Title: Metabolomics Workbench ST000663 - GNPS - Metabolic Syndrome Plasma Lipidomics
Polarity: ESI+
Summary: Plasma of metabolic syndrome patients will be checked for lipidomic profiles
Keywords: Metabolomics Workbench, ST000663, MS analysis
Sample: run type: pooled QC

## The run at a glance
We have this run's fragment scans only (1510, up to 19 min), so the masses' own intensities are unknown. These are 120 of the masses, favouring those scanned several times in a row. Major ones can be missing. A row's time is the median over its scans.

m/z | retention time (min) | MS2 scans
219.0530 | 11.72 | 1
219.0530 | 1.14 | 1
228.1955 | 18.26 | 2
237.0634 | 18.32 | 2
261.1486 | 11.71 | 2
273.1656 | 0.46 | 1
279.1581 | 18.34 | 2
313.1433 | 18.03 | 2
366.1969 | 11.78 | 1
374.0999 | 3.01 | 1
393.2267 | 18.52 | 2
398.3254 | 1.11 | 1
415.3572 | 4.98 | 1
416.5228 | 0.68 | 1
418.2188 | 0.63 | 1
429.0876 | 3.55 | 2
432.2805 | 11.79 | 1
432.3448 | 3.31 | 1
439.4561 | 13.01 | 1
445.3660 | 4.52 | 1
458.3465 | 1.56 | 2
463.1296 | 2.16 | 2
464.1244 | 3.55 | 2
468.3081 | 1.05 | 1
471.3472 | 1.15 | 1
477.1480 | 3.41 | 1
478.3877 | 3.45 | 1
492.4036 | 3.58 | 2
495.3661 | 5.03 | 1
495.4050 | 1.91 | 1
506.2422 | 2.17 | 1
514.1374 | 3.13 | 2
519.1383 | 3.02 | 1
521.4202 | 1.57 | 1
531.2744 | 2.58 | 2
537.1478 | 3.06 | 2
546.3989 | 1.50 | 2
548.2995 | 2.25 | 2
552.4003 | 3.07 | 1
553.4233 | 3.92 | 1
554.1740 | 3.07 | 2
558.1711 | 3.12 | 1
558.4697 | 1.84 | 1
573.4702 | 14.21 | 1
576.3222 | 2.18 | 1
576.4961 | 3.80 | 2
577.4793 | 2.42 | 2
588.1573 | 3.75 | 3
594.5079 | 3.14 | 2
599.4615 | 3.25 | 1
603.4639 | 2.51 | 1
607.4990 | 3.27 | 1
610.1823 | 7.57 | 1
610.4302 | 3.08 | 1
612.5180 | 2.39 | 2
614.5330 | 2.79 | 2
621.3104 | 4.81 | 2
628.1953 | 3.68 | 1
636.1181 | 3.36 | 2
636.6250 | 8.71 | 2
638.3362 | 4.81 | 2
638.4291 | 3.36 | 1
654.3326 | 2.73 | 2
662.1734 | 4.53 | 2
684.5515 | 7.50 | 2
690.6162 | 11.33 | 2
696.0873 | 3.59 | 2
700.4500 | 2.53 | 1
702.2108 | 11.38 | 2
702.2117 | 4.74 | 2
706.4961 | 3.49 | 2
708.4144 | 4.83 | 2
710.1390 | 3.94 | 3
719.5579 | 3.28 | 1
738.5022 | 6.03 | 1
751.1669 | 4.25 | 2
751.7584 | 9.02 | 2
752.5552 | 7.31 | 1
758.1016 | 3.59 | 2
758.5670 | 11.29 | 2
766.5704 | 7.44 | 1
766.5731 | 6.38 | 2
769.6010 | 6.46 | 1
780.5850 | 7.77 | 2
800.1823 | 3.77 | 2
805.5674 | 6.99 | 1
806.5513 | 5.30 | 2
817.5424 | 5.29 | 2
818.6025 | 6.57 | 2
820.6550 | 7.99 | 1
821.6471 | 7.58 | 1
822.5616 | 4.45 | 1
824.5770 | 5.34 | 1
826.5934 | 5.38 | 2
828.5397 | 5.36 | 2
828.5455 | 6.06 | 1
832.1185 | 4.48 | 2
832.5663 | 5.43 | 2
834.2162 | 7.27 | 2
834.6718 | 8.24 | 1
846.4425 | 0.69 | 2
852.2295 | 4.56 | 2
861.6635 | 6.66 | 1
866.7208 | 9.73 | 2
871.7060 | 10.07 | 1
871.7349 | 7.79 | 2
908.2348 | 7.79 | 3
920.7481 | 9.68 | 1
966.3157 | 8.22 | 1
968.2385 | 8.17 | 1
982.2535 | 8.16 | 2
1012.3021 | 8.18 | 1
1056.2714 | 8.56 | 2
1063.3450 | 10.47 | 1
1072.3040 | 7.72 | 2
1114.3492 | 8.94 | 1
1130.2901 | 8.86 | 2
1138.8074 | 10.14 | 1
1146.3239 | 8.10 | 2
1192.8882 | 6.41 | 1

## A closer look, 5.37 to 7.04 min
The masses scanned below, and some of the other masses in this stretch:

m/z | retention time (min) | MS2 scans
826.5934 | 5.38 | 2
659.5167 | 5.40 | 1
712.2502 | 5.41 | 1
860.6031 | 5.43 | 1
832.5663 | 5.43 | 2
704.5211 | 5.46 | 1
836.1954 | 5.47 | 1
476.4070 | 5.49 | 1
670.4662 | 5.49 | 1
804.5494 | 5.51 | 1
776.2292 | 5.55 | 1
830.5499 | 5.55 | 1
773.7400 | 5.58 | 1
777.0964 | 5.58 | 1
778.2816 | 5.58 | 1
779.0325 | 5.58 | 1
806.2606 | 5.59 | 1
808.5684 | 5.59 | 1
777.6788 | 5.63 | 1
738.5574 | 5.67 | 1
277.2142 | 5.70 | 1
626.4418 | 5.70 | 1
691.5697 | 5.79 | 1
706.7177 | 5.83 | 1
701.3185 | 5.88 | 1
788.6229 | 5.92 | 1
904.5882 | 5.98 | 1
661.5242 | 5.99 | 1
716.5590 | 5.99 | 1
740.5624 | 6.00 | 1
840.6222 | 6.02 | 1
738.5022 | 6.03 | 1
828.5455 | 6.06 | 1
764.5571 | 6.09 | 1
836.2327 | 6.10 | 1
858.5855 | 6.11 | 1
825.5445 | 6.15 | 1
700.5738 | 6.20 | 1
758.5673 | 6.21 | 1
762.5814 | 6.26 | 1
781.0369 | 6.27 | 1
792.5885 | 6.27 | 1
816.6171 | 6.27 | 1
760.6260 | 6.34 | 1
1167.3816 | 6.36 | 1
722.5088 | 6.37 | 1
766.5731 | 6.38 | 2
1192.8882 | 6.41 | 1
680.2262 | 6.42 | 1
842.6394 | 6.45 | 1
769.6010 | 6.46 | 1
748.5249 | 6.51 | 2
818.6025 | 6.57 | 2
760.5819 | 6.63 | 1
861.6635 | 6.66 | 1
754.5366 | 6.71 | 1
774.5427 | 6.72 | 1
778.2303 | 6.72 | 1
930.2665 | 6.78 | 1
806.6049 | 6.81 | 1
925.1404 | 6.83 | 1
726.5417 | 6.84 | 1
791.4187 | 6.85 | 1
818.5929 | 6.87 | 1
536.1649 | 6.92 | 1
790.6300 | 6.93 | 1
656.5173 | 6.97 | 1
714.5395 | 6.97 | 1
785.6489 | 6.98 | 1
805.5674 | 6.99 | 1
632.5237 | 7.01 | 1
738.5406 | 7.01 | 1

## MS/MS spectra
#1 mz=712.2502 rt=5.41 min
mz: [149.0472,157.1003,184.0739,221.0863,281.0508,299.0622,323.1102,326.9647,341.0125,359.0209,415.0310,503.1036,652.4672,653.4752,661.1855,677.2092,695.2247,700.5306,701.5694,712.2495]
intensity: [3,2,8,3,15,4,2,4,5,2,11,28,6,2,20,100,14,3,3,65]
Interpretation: Neutral losses: NH3 to 695.2247. Formula: undetermined. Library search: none.

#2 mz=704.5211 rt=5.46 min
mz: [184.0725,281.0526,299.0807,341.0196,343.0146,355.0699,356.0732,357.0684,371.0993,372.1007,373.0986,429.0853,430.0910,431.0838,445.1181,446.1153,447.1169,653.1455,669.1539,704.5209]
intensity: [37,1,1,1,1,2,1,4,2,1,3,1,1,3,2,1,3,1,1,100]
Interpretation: Level 3: PC 30:1 | C38H74NO8P | [M+H]+.
Assigned peaks: 184.0725 = C5H15NO4P+ | 704.5209 = C38H75NO8P+ (precursor)

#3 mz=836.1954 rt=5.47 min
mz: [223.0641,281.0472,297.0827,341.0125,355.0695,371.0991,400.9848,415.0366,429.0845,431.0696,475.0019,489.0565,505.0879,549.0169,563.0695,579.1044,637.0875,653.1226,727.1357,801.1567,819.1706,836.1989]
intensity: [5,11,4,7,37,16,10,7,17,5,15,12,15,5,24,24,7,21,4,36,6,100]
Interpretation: Neutral losses: NH3 to 819.1706, H2O + NH3 to 801.1567. Formula: undetermined. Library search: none.

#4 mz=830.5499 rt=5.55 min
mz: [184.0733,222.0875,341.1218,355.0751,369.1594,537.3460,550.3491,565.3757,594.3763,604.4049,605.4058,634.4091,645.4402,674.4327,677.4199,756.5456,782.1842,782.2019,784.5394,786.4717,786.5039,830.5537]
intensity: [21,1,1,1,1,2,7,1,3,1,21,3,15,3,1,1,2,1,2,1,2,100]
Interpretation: Ion formula probably C44H81NO11P+.
Assigned peaks: 184.0733 = C5H15NO4P+ | 222.0875 = C8H17NO4P+ | 341.1218 = C16H21O8+ | 369.1594 = C22H26O3P+ | 537.3460 = C30H49O8+ | 550.3491 = C27H53NO8P+ | 565.3757 = C32H53O8+ | 594.3763 = C29H57NO9P+ | 634.4091 = C32H61NO9P+ | 786.5039 = C42H75O11P+• | 830.5537 = C44H81NO11P+ (precursor)

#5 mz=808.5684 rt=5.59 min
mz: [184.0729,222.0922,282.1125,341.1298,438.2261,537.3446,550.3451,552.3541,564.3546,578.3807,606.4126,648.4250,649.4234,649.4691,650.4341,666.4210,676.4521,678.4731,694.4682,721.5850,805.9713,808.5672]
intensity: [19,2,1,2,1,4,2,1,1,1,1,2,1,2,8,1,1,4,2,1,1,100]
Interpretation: Ion formula probably C42H83NO11P+.
Assigned peaks: 184.0729 = C5H15NO4P+ | 222.0922 = C15H12NO+ | 282.1125 = C17H16NO3+ | 341.1298 = C20H22O3P+ | 564.3546 = C24H55NO11P+ | 578.3807 = C29H57NO8P+ | 606.4126 = C31H61NO8P+ | 648.4250 = C33H63NO9P+ | 676.4521 = C35H67NO9P+ | 678.4731 = C35H69NO9P+ | 694.4682 = C35H69NO10P+ | 808.5672 = C42H83NO11P+ (precursor)
Possible structures for C42H82NO11P [M+H]+ (probability): CCCCCCCCCCCCCCCC(=O)OCC(COP(=O)([O-])OCC[N+](C)(C)C)OC(=O)CCCCCCCC1OOC(CCCCCCCC)O1 (0.33) | CCCCCCCCCCCCCCCC(=O)OCC(COP(=O)(O)OCCN(C)CC)OC(=O)CCCCCCCC1OOC(CCCCCCCC)O1 (0.03) | not listed (0.64)

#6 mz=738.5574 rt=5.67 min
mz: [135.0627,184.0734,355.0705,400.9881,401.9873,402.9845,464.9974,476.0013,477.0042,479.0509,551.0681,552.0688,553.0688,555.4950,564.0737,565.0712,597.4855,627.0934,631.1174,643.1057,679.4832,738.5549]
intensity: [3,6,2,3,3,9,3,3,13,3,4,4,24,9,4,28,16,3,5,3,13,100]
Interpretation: Ion formula probably C40H79N2NaO6P+. What was isolated is the M+1 isotope of that ion.

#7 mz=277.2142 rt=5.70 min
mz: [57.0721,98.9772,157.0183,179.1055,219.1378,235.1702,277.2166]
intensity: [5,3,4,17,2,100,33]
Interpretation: Ion C18H29O2+, likely [M+H]+ of C18H28O2; structure open.
Assigned peaks: 179.1055 = C11H15O2+ (C7H14 lost) | 235.1702 = C15H23O2+ (C3H6 lost) | 277.2166 = C18H29O2+ (precursor)

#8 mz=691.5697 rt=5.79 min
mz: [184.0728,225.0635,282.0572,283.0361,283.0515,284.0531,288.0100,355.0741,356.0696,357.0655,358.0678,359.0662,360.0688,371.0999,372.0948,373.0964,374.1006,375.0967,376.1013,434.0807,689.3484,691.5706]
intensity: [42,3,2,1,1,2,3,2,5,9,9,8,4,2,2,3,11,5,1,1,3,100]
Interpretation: [M+H]+ of SM 33:0;O2, C38H79N2O6P (rule-based lipid annotation). Sum composition; the individual chains are not resolved.
Assigned peaks: 184.0728 = C5H15NO4P+ | 225.0635 = C6H14N2O5P+ | 691.5706 = C38H80N2O6P+ (precursor)

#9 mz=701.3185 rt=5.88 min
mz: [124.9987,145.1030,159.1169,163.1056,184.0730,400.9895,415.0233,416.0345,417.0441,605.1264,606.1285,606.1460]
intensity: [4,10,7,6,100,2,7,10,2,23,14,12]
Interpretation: Best formula C37H39F3N8O3 as [M+H]+; not identified further.
Assigned peaks: 145.1030 = C8H14FO+

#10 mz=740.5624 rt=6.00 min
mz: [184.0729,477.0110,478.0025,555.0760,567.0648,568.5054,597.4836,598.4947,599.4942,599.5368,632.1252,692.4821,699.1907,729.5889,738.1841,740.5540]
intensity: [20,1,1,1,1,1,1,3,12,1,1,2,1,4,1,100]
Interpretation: The ion is C42H79NO7P+.
Assigned peaks: 184.0729 = C5H15NO4P+ | 598.4947 = C35H69NO4P+ | 740.5540 = C42H79NO7P+ (precursor)

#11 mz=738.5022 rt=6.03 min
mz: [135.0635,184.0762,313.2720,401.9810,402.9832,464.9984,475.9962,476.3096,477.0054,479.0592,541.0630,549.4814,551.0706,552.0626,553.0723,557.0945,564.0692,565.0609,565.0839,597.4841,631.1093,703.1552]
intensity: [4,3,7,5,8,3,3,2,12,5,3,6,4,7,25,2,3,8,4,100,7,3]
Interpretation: PE 36:5, C41H72NO8P, [M+H]+; phosphatidylethanolamine by its class-specific fragments.
Assigned peaks: 313.2720 = C19H37O3+

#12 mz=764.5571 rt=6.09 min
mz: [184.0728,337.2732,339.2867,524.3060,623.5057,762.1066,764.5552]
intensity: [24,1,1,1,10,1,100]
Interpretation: Level 3: PC O-36:6 | C44H78NO7P | [M+H]+.
Assigned peaks: 184.0728 = C5H15NO4P+ | 623.5057 = C41H67O4+ | 764.5552 = C44H79NO7P+ (precursor)

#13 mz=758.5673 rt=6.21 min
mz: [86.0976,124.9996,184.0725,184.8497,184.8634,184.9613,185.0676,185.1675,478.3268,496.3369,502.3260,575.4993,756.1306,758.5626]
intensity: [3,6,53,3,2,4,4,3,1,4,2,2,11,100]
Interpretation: phosphatidylcholine; PC 34:2; C42H80NO8P; [M+H]+.
Assigned peaks: 86.0976 = C5H12N+ | 124.9996 = C2H6O4P+ | 184.0725 = C5H15NO4P+ | 496.3369 = C24H51NO7P+ | 758.5626 = C42H81NO8P+ (precursor)

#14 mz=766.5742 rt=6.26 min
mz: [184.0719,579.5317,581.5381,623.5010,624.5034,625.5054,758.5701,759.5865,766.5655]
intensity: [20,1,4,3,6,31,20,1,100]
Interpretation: [M+H]+ of PC O-36:5, C44H80NO7P (rule-based lipid annotation).
Assigned peaks: 184.0719 = C5H15NO4P+ | 766.5655 = C44H81NO7P+ (precursor)

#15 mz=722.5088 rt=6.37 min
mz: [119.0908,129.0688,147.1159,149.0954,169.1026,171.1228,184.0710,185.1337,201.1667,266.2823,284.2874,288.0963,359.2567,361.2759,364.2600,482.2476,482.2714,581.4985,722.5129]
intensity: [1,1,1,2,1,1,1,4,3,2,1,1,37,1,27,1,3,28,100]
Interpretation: The ion is C41H73NO7P+. Likely class: Glycerophospholipids.
Assigned peaks: 149.0954 = C10H13O+ | 185.1337 = C14H17+ | 266.2823 = C18H36N+ | 359.2567 = C23H35O3+ | 364.2600 = C18H39NO4P+ | 722.5129 = C41H73NO7P+ (precursor)

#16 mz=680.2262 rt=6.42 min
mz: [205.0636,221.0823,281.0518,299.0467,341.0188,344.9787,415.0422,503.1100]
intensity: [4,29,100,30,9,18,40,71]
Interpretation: Likely siloxane background ion.

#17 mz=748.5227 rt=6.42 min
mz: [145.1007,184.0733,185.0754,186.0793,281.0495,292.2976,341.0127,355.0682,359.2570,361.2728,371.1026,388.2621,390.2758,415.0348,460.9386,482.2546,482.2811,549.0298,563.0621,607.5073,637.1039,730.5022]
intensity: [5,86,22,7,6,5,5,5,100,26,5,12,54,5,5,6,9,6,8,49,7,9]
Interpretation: The ion is C43H75NO7P+.
Assigned peaks: 145.1007 = C11H13+ | 184.0733 = C5H15NO4P+ | 292.2976 = C20H38N+ | 359.2570 = C23H35O3+ | 361.2728 = C23H37O3+ | 371.1026 = C20H20O5P+ | 390.2758 = C20H41NO4P+ | 607.5073 = C41H67O3+

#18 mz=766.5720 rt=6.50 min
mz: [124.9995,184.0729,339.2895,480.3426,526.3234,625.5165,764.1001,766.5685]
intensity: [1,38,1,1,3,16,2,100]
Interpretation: Lipid: PC O-36:5 (C44H80NO7P, [M+H]+).
Assigned peaks: 184.0729 = C5H15NO4P+ | 766.5685 = C44H81NO7P+ (precursor)

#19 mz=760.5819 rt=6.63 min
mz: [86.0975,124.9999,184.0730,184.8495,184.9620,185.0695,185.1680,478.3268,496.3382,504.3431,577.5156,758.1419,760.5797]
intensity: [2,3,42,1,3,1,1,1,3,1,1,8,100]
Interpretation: [M+H]+ of PC 34:1, C42H82NO8P (rule-based lipid annotation). Sum composition; the individual chains are not resolved.
Assigned peaks: 124.9999 = C2H6O4P+ | 184.0730 = C5H15NO4P+ | 496.3382 = C24H51NO7P+ | 760.5797 = C42H83NO8P+ (precursor)

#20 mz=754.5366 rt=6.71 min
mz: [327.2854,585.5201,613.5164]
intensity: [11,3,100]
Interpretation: The ion is C42H77NO8P+. Likely class: Glycerophospholipids.
Assigned peaks: 613.5164 = C40H69O4+

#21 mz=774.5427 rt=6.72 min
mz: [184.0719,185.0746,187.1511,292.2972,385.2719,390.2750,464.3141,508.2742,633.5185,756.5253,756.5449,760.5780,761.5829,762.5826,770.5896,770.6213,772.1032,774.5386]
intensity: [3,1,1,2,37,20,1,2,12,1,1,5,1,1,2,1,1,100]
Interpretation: The ion is C45H77NO7P+.
Assigned peaks: 390.2750 = C20H41NO4P+ | 774.5386 = C45H77NO7P+ (precursor)

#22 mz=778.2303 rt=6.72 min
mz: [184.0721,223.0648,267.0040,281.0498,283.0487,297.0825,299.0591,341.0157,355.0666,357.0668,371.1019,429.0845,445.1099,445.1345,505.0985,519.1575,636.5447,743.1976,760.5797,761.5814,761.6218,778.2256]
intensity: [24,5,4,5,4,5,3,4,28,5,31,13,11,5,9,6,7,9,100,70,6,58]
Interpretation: Likely siloxane background ion. A better scan would help confirm this.

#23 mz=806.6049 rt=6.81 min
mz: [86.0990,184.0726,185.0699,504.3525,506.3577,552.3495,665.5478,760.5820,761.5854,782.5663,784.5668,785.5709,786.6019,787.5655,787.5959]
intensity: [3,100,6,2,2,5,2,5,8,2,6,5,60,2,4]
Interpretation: Formula only (level 4): ion C47H85NO7P+; adduct uncertain.
Assigned peaks: 184.0726 = C5H15NO4P+ | 761.5854 = C46H82O6P+ (CH3NO lost)

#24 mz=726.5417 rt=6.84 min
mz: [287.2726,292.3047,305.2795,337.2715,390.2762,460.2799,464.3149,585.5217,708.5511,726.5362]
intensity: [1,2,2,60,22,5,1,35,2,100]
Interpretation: Level 3: C41H76NO7P | [M+H]+ | PE O-36:4 or isomer.
Assigned peaks: 287.2726 = C21H35+ | 337.2715 = C21H37O3+ | 460.2799 = C23H43NO6P+ | 464.3149 = C23H47NO6P+ | 585.5217 = C39H69O3+ | 726.5362 = C41H77NO7P+ (precursor)

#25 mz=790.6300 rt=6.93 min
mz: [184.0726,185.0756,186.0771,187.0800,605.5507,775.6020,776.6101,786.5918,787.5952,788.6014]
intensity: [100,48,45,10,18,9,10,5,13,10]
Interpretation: Fragments are those of a phosphatidylcholine. Mass fits PC 36:0, C44H88NO8P, as [M+H]+. Only the total of carbons and double bonds is known.
Assigned peaks: 184.0726 = C5H15NO4P+ | 186.0771 = C8H12NO4+ | 605.5507 = C39H73O4+

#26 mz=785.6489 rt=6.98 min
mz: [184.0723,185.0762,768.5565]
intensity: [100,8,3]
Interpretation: Lipid SM 40:2;O2 (C45H89N2O6P, [M+H]+); chains and positions are not fixed.
Assigned peaks: 184.0723 = C5H15NO4P+

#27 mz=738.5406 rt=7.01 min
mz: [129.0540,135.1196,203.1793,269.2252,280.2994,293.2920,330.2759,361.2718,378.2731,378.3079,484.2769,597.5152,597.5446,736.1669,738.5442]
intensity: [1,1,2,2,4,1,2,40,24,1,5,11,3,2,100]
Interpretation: The ion is C42H77NO7P+.
Assigned peaks: 203.1793 = C15H23+ | 269.2252 = C20H29+ | 280.2994 = C19H38N+ | 361.2718 = C23H37O3+ | 738.5442 = C42H77NO7P+ (precursor)

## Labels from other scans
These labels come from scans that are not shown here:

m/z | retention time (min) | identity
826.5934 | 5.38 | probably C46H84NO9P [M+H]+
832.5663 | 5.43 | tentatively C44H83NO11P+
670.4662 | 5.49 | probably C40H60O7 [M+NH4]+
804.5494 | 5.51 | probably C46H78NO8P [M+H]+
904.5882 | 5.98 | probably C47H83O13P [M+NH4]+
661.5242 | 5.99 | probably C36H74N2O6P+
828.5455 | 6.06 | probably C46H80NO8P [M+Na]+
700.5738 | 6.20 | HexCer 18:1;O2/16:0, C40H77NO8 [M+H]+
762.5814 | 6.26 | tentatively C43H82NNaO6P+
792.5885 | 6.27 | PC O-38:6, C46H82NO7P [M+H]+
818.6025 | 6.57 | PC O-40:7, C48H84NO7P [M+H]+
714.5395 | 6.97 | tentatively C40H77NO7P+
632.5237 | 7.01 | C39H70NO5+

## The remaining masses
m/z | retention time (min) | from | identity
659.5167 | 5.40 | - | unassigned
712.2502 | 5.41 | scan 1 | unassigned
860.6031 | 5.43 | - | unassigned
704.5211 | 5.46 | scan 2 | PC 30:1, C38H74NO8P [M+H]+
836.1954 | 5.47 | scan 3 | unassigned
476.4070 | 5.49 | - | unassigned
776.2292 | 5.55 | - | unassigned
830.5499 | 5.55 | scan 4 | tentatively C44H81NO11P+
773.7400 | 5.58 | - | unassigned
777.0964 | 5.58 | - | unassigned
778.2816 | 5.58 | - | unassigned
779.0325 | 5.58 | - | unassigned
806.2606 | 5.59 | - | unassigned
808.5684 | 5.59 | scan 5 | tentatively C42H83NO11P+
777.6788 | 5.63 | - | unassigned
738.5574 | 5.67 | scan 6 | perhaps an isotope peak of C40H79N2NaO6P+
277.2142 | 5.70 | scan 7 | probably C18H28O2 [M+H]+
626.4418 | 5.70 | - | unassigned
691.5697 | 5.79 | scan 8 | SM 33:0;O2, C38H79N2O6P [M+H]+
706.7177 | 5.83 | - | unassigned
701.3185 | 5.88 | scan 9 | probably C37H39F3N8O3 [M+H]+
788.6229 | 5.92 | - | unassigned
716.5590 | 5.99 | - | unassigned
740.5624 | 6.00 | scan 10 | C42H79NO7P+
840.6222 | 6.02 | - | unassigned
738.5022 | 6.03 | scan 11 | PE 36:5, C41H72NO8P [M+H]+
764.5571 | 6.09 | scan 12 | PC O-36:6, C44H78NO7P [M+H]+
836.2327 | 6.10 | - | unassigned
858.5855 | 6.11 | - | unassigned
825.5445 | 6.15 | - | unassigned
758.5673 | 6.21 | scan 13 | PC 34:2, C42H80NO8P [M+H]+
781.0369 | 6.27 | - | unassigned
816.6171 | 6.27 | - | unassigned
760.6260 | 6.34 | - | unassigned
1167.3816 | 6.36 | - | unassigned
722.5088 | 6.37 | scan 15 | C41H73NO7P+
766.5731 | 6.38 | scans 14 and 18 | PC O-36:5, C44H80NO7P [M+H]+
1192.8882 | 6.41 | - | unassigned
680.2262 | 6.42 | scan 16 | probably a siloxane background ion
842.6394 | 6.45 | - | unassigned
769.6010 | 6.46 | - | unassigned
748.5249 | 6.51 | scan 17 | C43H75NO7P+
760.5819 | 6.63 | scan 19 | PC 34:1, C42H82NO8P [M+H]+
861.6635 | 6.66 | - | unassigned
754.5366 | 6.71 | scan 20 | C42H77NO8P+
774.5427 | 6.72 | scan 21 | C45H77NO7P+
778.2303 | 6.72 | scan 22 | probably a siloxane background ion
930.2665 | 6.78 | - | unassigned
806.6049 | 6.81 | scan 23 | C47H85NO7P+
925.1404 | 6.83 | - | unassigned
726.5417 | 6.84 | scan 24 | tentatively PE O-36:4 or an isomer, C41H76NO7P [M+H]+
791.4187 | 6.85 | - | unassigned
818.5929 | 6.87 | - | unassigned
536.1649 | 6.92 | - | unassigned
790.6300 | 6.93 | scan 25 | PC 36:0, C44H88NO8P [M+H]+
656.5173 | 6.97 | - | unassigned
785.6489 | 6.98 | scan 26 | SM 40:2;O2, C45H89N2O6P [M+H]+
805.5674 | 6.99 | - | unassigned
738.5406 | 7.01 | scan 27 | C42H77NO7P+